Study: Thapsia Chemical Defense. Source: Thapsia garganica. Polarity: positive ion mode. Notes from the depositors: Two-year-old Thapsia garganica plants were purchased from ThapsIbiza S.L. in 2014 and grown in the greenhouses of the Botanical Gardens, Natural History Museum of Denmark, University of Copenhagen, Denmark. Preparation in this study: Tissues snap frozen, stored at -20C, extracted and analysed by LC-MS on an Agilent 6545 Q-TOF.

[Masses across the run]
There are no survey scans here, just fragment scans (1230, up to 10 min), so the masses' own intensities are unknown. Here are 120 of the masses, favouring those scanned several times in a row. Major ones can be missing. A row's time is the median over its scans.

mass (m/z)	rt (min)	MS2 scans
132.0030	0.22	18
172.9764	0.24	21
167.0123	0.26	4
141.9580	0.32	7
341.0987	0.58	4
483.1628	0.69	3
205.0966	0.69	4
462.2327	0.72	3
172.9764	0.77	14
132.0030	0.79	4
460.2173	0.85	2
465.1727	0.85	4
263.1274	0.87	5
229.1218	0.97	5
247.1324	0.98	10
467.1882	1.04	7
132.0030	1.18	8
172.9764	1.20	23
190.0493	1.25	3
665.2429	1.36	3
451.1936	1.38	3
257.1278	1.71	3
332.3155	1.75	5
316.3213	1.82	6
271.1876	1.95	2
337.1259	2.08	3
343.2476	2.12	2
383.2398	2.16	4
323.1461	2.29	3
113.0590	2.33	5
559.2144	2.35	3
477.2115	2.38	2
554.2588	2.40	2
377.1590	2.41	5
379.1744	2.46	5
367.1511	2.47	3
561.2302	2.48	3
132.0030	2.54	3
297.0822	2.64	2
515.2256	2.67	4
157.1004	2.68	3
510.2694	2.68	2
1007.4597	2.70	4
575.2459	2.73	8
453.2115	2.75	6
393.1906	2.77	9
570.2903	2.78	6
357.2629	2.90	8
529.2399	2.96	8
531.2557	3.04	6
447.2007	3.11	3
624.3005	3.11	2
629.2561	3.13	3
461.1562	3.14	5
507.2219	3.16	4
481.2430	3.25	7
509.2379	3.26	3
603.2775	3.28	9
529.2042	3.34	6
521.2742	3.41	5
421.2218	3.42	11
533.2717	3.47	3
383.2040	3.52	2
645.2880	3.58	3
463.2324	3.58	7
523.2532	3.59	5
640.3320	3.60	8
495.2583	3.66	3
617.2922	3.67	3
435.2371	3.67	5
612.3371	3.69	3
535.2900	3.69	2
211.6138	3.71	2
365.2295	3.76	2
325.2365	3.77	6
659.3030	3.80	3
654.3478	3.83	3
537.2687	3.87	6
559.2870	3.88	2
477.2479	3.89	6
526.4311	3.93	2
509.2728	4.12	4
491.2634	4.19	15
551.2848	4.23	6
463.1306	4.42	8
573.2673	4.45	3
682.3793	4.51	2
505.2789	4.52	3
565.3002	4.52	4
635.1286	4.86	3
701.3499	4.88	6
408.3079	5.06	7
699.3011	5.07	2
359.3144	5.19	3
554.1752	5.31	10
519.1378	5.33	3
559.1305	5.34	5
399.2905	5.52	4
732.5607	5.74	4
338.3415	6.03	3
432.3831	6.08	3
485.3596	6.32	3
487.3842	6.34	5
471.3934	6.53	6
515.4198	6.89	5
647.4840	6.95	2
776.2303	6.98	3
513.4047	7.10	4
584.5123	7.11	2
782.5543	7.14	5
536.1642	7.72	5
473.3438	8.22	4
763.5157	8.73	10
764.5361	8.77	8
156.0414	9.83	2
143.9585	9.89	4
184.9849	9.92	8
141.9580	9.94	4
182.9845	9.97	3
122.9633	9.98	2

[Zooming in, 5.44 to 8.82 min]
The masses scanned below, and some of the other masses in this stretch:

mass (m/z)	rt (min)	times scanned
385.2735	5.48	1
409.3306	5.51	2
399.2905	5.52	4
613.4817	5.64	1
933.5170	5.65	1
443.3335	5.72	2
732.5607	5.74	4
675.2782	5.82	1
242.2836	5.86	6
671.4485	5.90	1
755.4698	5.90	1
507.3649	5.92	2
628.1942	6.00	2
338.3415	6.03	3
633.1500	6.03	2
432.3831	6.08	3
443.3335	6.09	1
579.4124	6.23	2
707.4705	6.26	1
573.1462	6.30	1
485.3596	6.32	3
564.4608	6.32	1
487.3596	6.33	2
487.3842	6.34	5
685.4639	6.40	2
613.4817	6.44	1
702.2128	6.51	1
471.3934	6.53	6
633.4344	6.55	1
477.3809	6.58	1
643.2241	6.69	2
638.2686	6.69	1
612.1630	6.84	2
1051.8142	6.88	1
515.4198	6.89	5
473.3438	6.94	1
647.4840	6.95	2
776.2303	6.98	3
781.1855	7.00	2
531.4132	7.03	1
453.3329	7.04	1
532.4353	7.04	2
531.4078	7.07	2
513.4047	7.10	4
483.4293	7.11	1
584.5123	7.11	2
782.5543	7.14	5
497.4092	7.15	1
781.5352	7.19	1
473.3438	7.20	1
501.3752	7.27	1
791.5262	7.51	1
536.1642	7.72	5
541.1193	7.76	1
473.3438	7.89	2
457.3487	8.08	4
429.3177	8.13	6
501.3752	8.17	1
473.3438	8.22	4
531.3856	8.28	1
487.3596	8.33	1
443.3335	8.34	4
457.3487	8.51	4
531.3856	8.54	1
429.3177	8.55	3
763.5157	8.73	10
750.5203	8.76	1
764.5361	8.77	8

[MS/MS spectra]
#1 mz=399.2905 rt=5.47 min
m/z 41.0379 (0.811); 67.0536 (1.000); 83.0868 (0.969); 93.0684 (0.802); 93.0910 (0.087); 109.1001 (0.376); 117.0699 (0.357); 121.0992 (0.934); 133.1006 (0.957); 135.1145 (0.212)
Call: Best ion formula, uncertain: C26H39O3+. A better scan would help confirm this. Estimated probability 0.68.
Annotated peaks: 41.0379 C3H5+; 67.0536 C5H7+; 93.0684 C7H9+; 109.1001 C8H13+; 117.0699 C9H9+; 133.1006 C10H13+

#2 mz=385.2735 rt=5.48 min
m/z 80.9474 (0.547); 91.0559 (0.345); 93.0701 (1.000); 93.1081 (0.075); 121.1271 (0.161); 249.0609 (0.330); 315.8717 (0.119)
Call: Best ion formula, uncertain: C25H37O3+. Much of the strong signal is not assigned to this ion.

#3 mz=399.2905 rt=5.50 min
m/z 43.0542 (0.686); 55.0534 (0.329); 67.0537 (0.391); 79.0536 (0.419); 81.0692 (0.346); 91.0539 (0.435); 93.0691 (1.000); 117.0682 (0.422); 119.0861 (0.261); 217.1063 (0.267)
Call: Best ion formula, uncertain: C26H39O3+. Estimated probability 0.60.
Annotated peaks: 43.0542 C3H7+; 55.0534 C4H7+; 67.0537 C5H7+; 79.0536 C6H7+; 81.0692 C6H9+; 91.0539 C7H7+; 93.0691 C7H9+; 119.0861 C9H11+

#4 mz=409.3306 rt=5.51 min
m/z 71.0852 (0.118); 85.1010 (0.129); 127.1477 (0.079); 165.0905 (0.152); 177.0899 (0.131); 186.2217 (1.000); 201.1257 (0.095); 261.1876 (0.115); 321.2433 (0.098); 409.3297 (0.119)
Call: Small ions: 127.1477 C9H19+, 85.1010 C6H13+, 71.0852 C5H11+. No formula scored well. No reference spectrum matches.

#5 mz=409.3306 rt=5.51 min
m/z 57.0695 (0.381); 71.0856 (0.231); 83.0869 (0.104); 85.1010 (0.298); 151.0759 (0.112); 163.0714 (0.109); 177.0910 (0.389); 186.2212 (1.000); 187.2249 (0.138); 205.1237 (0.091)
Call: Small ions: 85.1010 C6H13+, 71.0856 C5H11+, 57.0695 C4H9+. No formula scored well. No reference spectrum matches.

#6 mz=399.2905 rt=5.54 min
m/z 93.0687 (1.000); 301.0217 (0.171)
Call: Best ion formula, uncertain: C26H39O3+. A better scan would help confirm this. Estimated probability 0.66.
Annotated peaks: 93.0687 C7H9+

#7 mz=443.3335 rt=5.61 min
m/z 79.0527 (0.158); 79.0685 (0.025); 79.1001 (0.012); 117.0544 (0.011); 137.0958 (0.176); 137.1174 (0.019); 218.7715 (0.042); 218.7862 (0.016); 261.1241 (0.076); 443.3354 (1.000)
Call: Best ion formula, uncertain: C23H48NaO6+. A better scan would help confirm this. Estimated probability 0.77.
Structure candidates for C23H48O6 [M+Na]+, most likely first: 2-[2-[2-[2-(2-tridecoxyethoxy)ethoxy]ethoxy]ethoxy]ethanol, CCCCCCCCCCCCCOCCOCCOCCOCCOCCO: 0.18; CC(C)CCCCCCCCCCOCCOCCOCCOCCOCCO: 0.03; something else: 0.79
Annotated peaks: 117.0544 C5H9O3+; 137.0958 C9H13O+; 443.3354 C23H48NaO6+ (precursor)

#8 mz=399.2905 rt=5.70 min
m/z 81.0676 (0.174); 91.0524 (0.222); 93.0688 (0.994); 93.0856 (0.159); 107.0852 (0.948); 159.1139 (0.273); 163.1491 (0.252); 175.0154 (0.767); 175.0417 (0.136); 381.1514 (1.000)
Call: Small ions: 107.0852 C8H11+. No formula scored well. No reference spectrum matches.

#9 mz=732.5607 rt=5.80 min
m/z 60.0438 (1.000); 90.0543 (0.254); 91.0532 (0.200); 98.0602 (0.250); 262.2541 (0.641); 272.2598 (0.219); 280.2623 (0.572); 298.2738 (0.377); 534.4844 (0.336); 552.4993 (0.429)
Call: Probably HexCer 34:1;O4, C40H77NO10, as [M+H]+. Estimated probability 0.75.
Annotated peaks: 60.0438 C2H6NO+; 90.0543 C3H8NO2+; 91.0532 C7H7+; 98.0602 C5H8NO+; 262.2541 C18H32N+; 280.2623 C18H34NO+; 298.2738 C18H36NO2+; 534.4844 C34H64NO3+ loss of C6H14O7; 552.4993 C34H66NO4+ loss of C6H12O6

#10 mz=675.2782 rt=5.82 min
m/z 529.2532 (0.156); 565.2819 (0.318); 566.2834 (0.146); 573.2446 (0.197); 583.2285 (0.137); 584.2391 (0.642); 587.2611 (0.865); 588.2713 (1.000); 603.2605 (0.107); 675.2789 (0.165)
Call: Ion C37H40N4NaO7+, likely [M+Na]+ of C37H40N4O7; structure open. A better scan would help confirm this. Estimated probability 0.80.
Structure candidates for C37H40N4O7 [M+Na]+, most likely first: C=Cc1c(C)c2cc3nc(c(C(=O)C(=O)OC)c4[nH]c(cc5nc(cc1[nH]2)C(C)=C5CC)c(C)c4C(=O)OC)C(CCC(=O)OC)C3C: 0.25; C=Cc1c(C)c2cc3nc(c4c5nc(cc6[nH]c(cc1[nH]2)c(C)c6CC)C(C)=C5C(=O)OC4(OC)C(=O)OC)C(CCC(=O)OC)C3C: 0.11; something else: 0.64
Annotated peaks: 565.2819 C34H37N4O4+ loss of C3H3NaO3; 675.2789 C37H40N4NaO7+ (precursor)

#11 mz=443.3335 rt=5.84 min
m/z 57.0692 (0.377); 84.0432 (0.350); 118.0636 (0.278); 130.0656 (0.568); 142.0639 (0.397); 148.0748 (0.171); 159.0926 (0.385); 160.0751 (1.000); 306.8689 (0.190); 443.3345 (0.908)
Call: Best ion formula, uncertain: C23H48NaO6+. A better scan would help confirm this. Much of the strong signal is not assigned to this ion.

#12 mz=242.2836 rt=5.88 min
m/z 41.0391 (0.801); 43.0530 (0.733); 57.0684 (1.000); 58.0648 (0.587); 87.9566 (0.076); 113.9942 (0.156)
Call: The ion is C16H36N+. Estimated probability 1.00.
Annotated peaks: 41.0391 C3H5+; 43.0530 C3H7+ loss of C13H29N; 58.0648 C3H8N+ loss of C13H28

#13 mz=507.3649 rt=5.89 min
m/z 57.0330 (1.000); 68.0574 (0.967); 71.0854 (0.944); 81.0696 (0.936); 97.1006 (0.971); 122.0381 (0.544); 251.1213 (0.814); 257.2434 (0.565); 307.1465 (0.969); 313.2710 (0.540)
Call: Best ion formula, uncertain: C28H52NaO6+.
Annotated peaks: 57.0330 C3H5O+; 71.0854 C5H11+; 81.0696 C6H9+; 97.1006 C7H13+; 313.2710 C19H37O3+ loss of C9H15NaO3

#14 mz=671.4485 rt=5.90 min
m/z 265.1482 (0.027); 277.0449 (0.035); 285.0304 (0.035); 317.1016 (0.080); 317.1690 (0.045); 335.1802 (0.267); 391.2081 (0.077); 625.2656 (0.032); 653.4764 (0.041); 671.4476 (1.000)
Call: Best ion formula, uncertain: C38H64NaO8+. A better scan would help confirm this. Estimated probability 0.84.
Annotated peaks: 317.1016 C17H17O6+; 671.4476 C38H64NaO8+ (precursor)

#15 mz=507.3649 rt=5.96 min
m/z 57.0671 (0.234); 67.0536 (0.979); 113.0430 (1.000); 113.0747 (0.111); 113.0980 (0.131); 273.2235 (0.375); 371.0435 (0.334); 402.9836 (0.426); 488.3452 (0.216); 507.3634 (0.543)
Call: Best ion formula, uncertain: C28H52NaO6+. A better scan would help confirm this.

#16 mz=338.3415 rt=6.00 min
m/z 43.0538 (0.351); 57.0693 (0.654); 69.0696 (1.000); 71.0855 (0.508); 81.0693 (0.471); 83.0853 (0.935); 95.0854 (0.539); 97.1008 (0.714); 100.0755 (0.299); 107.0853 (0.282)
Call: Ion C22H44NO+, likely [M+H]+ of C22H43NO; structure open. Estimated probability 0.92.
Annotated peaks: 43.0538 C3H7+; 57.0693 C4H9+; 69.0696 C5H9+; 71.0855 C5H11+; 81.0693 C6H9+; 83.0853 C6H11+; 95.0854 C7H11+; 97.1008 C7H13+; 100.0755 C5H10NO+; 107.0853 C8H11+

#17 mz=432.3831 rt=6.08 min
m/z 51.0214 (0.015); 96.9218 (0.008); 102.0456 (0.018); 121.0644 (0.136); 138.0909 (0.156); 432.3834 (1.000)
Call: Best ion formula, uncertain: C28H50NO2+. Estimated probability 0.87.
Annotated peaks: 102.0456 C8H6+•; 121.0644 C8H9O+; 138.0909 C8H12NO+; 432.3834 C28H50NO2+ (precursor)

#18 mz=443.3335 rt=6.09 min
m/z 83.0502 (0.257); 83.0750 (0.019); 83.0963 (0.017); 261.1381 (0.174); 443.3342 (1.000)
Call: Best ion formula, uncertain: C23H48NaO6+. A better scan would help confirm this.

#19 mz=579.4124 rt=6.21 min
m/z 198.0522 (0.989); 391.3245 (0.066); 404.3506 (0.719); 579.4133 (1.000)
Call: Tentatively the lipid PE O-24:2 (C29H56NO7P, [M+NH4]+). Estimated probability 0.63.
Annotated peaks: 198.0522 C5H13NO5P+; 404.3506 C26H46NO2+; 579.4133 C29H60N2O7P+ (precursor)

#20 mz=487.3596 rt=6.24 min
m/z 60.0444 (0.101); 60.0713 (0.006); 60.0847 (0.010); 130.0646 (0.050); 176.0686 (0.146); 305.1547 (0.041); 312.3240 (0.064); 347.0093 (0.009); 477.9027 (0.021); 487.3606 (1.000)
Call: Small ions: 130.0646 C9H8N+, 60.0444 C2H6NO+. Commonly read as 130.0646 (indole methylene), though other structures fit. No formula scored well. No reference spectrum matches.

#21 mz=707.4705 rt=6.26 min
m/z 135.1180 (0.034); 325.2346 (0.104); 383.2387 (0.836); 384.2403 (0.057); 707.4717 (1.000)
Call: Best ion formula, uncertain: C38H68NaO10+. This ion alone may not settle the call. Estimated probability 0.72.

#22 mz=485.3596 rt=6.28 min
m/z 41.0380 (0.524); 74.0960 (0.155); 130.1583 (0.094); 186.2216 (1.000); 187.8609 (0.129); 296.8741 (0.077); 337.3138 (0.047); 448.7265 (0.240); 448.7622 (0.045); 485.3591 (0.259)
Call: Best ion formula, uncertain: C29H50NaO4+. This ion alone may not settle the call. Much of the strong signal is not assigned to this ion.

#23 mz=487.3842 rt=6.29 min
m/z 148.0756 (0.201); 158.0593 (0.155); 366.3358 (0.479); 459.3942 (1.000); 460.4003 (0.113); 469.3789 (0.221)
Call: Ion C30H51N2O3+, likely [M+H]+ of C30H50N2O3; structure open. Estimated probability 0.86.
Structure candidates for C30H50N2O3 [M+H]+, most likely first: CCCCCCCCCCCCCCCCCCCC(=O)NCCc1c[nH]c2ccc(O)c(O)c12 (in silico): 0.07; CCCCCCCCCCCCCCCCCCCC(=O)NCCc1c[nH]c2cc(O)c(O)cc12 (in silico): 0.04; something else: 0.89
Annotated peaks: 148.0756 C9H10NO+; 158.0593 C10H8NO+; 366.3358 C23H44NO2+ loss of C7H7NO; 459.3942 C29H51N2O2+ loss of CO; 469.3789 C30H49N2O2+ loss of H2O

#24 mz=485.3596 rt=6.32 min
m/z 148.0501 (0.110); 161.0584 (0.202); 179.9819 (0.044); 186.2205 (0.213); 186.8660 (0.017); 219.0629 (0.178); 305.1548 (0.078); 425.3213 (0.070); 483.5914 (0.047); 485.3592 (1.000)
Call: Ion C29H50NaO4+, likely [M+Na]+ of C29H50O4; structure open. This ion alone may not settle the call. Estimated probability 0.75.
Annotated peaks: 161.0584 C10H9O2+; 219.0629 C10H12NaO4+; 485.3592 C29H50NaO4+ (precursor)

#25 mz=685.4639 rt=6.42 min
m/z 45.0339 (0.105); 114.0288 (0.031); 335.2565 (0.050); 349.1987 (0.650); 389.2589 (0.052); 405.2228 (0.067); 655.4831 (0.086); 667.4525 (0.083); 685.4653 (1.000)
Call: Losses from the precursor: H2O to 667.4525. Small ions: 45.0339 C2H5O+. No formula scored well. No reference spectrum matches.

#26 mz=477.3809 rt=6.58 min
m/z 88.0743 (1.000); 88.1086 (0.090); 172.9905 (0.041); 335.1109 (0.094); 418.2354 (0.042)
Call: Tentatively tryptamine-C20:0, CCCCCCCCCCCCCCCCCCCC(=O)NCCc1c[nH]c2ccccc12 or a related isomer (C30H50N2O, [M+Na]+). This ion alone may not settle the call. Estimated probability 0.51.
Annotated peaks: 88.0743 C4H10NO+

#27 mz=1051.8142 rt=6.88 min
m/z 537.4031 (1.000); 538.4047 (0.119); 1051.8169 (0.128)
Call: The ion is C64H108N4NaO6+. This ion alone may not settle the call. Much of the strong signal is not assigned to this ion.

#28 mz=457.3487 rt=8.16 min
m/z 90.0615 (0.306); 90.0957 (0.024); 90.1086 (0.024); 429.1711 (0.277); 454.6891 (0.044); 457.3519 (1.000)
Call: Best ion formula, uncertain: C24H50NaO6+. A better scan would help confirm this.

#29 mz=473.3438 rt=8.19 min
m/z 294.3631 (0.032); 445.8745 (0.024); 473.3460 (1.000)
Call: Best ion formula, uncertain: C24H50NaO7+. A better scan would help confirm this.

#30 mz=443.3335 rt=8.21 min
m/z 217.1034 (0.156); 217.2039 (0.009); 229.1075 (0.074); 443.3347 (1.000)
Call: Best ion formula, uncertain: C23H48NaO6+. A better scan would help confirm this. Estimated probability 0.74.
Structure candidates for C23H48O6 [M+Na]+, most likely first: 2-[2-[2-[2-(2-tridecoxyethoxy)ethoxy]ethoxy]ethoxy]ethanol, CCCCCCCCCCCCCOCCOCCOCCOCCOCCO: 0.16; CC(C)CCCCCCCCCCOCCOCCOCCOCCOCCO: 0.03; something else: 0.81
Annotated peaks: 217.1034 C8H18NaO5+; 443.3347 C23H48NaO6+ (precursor)

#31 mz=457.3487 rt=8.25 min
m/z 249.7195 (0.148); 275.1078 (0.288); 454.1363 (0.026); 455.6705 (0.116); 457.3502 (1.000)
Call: Best ion formula, uncertain: C24H50NaO6+. A better scan would help confirm this.

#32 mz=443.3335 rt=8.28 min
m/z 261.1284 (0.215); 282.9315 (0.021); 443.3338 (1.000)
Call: Best ion formula, uncertain: C23H48NaO6+. A better scan would help confirm this. Estimated probability 0.80.
Structure candidates for C23H48O6 [M+Na]+, most likely first: 2-[2-[2-[2-(2-tridecoxyethoxy)ethoxy]ethoxy]ethoxy]ethanol, CCCCCCCCCCCCCOCCOCCOCCOCCOCCO: 0.20; CC(C)CCCCCCCCCCOCCOCCOCCOCCOCCO: 0.04; something else: 0.76
Annotated peaks: 261.1284 C10H22NaO6+ loss of C13H26; 443.3338 C23H48NaO6+ (precursor)

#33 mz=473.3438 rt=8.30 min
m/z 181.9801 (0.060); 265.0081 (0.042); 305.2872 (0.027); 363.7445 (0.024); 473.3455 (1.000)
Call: Best ion formula, uncertain: C24H50NaO7+. A better scan would help confirm this.

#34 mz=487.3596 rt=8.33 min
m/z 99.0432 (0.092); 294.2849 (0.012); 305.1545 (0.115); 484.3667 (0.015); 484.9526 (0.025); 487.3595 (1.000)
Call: Tentatively CCCCCCCCCCCCCOCCOCCOCCOCCOCCOCCO or a related isomer (C25H52O7, [M+Na]+). A better scan would help confirm this. Estimated probability 0.50.
Annotated peaks: 99.0432 C5H7O2+; 305.1545 C12H26NaO7+ loss of C13H26; 487.3595 C25H52NaO7+ (precursor)

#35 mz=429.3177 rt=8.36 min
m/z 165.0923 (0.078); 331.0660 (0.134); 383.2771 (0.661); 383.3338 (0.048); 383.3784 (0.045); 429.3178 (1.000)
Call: Best ion formula, uncertain: C22H46NaO6+. A better scan would help confirm this. Estimated probability 0.76.
Annotated peaks: 383.2771 C20H40NaO5+ loss of C2H6O; 429.3178 C22H46NaO6+ (precursor)

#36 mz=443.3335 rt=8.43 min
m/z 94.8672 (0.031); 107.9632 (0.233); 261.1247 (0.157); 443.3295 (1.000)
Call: Best ion formula, uncertain: C23H48NaO6+. A better scan would help confirm this.

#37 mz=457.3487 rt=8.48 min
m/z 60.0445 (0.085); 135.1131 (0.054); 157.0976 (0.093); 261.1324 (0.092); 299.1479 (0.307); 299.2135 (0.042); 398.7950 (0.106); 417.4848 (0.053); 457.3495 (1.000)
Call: Best ion formula, uncertain: C24H50NaO6+. A better scan would help confirm this.

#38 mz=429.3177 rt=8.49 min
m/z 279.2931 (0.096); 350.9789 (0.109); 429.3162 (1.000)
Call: Best ion formula, uncertain: C22H46NaO6+. A better scan would help confirm this.

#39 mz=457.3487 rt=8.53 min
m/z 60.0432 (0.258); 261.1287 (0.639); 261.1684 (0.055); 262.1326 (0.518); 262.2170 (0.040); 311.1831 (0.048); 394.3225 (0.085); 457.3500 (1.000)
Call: Best ion formula, uncertain: C24H50NaO6+. A better scan would help confirm this.

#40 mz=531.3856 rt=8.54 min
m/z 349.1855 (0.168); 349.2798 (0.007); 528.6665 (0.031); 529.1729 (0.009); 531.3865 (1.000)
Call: Best ion formula, uncertain: C27H56NaO8+. This ion alone may not settle the call.

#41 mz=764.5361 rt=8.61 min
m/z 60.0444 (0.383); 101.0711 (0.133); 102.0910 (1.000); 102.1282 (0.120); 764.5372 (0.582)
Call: Small ions: 102.1282 C6H16N+, 101.0711 C4H9N2O+, 60.0444 C2H6NO+. No formula scored well. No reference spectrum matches.

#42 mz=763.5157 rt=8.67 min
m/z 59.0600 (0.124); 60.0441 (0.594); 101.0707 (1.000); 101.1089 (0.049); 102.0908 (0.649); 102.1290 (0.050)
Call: Small ions: 101.0707 C4H9N2O+, 60.0441 C2H6NO+, 59.0600 C2H7N2+. No formula scored well. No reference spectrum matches.

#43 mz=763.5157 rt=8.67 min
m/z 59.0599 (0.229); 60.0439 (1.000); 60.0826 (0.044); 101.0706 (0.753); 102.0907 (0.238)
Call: Small ions: 101.0706 C4H9N2O+, 60.0439 C2H6NO+, 59.0599 C2H7N2+. No formula scored well. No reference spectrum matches.

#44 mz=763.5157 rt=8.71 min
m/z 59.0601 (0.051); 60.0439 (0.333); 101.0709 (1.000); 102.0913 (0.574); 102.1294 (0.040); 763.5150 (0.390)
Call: Small ions: 101.0709 C4H9N2O+, 60.0439 C2H6NO+, 59.0601 C2H7N2+. No formula scored well. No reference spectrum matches.

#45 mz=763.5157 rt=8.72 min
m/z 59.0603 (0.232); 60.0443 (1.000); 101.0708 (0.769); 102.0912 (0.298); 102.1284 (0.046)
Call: Small ions: 101.0708 C4H9N2O+, 60.0443 C2H6NO+, 59.0603 C2H7N2+. No formula scored well. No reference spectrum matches.

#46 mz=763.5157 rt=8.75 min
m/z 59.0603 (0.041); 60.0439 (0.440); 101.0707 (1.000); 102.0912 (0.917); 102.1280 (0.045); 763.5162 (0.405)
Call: Small ions: 101.0707 C4H9N2O+, 60.0439 C2H6NO+. No formula scored well. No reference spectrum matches.

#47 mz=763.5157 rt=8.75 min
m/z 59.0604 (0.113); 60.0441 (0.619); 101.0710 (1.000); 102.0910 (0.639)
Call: Small ions: 101.0710 C4H9N2O+, 60.0441 C2H6NO+, 59.0604 C2H7N2+. No formula scored well. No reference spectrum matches.

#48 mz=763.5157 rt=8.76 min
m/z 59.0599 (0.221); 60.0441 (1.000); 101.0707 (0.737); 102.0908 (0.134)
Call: Small ions: 101.0707 C4H9N2O+, 60.0441 C2H6NO+, 59.0599 C2H7N2+. No formula scored well. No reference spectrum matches.

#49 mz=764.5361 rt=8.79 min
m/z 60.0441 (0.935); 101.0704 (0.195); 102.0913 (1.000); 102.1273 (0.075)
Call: Small ions: 102.1273 C6H16N+, 101.0704 C4H9N2O+, 60.0441 C2H6NO+. No formula scored well. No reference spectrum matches.

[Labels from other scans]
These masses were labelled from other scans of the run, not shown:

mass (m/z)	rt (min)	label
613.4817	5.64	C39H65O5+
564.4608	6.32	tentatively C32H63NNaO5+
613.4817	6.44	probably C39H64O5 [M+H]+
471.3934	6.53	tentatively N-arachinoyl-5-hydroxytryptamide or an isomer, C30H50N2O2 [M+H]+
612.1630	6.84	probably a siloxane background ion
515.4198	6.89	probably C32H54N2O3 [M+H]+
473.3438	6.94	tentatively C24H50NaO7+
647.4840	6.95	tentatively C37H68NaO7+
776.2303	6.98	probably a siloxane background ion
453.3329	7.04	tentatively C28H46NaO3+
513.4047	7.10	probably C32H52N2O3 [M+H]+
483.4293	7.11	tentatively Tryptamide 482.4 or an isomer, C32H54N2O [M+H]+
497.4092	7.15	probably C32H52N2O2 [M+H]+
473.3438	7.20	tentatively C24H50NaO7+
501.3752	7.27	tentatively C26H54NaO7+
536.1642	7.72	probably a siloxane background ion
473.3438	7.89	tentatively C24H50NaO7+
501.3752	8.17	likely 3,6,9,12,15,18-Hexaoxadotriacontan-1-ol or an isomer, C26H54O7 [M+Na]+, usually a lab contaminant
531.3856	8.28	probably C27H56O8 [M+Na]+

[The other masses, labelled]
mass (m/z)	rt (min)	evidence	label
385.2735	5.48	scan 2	tentatively C25H37O3+ (the spectrum may be mixed)
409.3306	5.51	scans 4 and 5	unassigned
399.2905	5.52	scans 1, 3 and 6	tentatively C26H39O3+
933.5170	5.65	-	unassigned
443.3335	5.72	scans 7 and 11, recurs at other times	tentatively C23H48NaO6+ (perhaps background, or a peak's tail)
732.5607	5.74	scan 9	likely HexCer 34:1;O4, C40H77NO10 [M+H]+
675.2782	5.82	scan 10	probably C37H40N4O7 [M+Na]+
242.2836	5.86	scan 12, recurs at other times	C16H36N+ (perhaps background, or a peak's tail)
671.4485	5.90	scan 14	tentatively C38H64NaO8+
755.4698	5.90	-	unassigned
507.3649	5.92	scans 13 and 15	tentatively C28H52NaO6+
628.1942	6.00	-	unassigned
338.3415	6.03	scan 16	probably C22H43NO [M+H]+
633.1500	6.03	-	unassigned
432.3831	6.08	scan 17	tentatively C28H50NO2+
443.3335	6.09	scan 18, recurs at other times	tentatively C23H48NaO6+ (perhaps background, or a peak's tail)
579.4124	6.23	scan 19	tentatively PE O-24:2, C29H56NO7P [M+NH4]+
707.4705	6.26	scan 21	tentatively C38H68NaO10+
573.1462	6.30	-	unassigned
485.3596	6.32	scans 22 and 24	probably C29H50O4 [M+Na]+
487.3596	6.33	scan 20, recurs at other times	unassigned (perhaps background, or a peak's tail)
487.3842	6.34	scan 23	probably C30H50N2O3 [M+H]+
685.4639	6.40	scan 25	unassigned
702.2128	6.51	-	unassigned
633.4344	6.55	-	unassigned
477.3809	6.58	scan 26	tentatively tryptamine-C20:0 or an isomer, C30H50N2O [M+Na]+
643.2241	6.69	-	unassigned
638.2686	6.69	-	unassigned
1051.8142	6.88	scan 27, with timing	probably [2M+Na]+ of the molecule that gives 515.4198 (C32H54N2O3)
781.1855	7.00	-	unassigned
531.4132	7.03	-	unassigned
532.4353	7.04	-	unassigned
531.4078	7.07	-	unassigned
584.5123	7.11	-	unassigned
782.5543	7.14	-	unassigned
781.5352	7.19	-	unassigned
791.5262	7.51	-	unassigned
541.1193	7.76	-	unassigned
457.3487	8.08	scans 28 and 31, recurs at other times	tentatively C24H50NaO6+ (perhaps background, or a peak's tail)
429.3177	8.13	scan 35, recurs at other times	tentatively C22H46NaO6+ (perhaps background, or a peak's tail)
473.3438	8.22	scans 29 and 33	tentatively C24H50NaO7+
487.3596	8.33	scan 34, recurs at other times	tentatively CCCCCCCCCCCCCOCCOCCOCCOCCOCCOCCO or an isomer, C25H52O7 [M+Na]+, usually a lab contaminant (perhaps background, or a peak's tail)
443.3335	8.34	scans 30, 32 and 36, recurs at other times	tentatively C23H48NaO6+ (perhaps background, or a peak's tail)
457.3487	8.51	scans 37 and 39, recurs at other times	tentatively C24H50NaO6+ (perhaps background, or a peak's tail)
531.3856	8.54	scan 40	tentatively C27H56NaO8+
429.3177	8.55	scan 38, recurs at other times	tentatively C22H46NaO6+ (perhaps background, or a peak's tail)
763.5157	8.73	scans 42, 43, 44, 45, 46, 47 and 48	unassigned
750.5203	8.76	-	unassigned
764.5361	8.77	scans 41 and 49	unassigned

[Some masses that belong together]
- At 6.89 min, 2 masses probably come from one molecule, C32H54N2O3: 515.4198 [M+H]+ and 1051.8142 [2M+Na]+.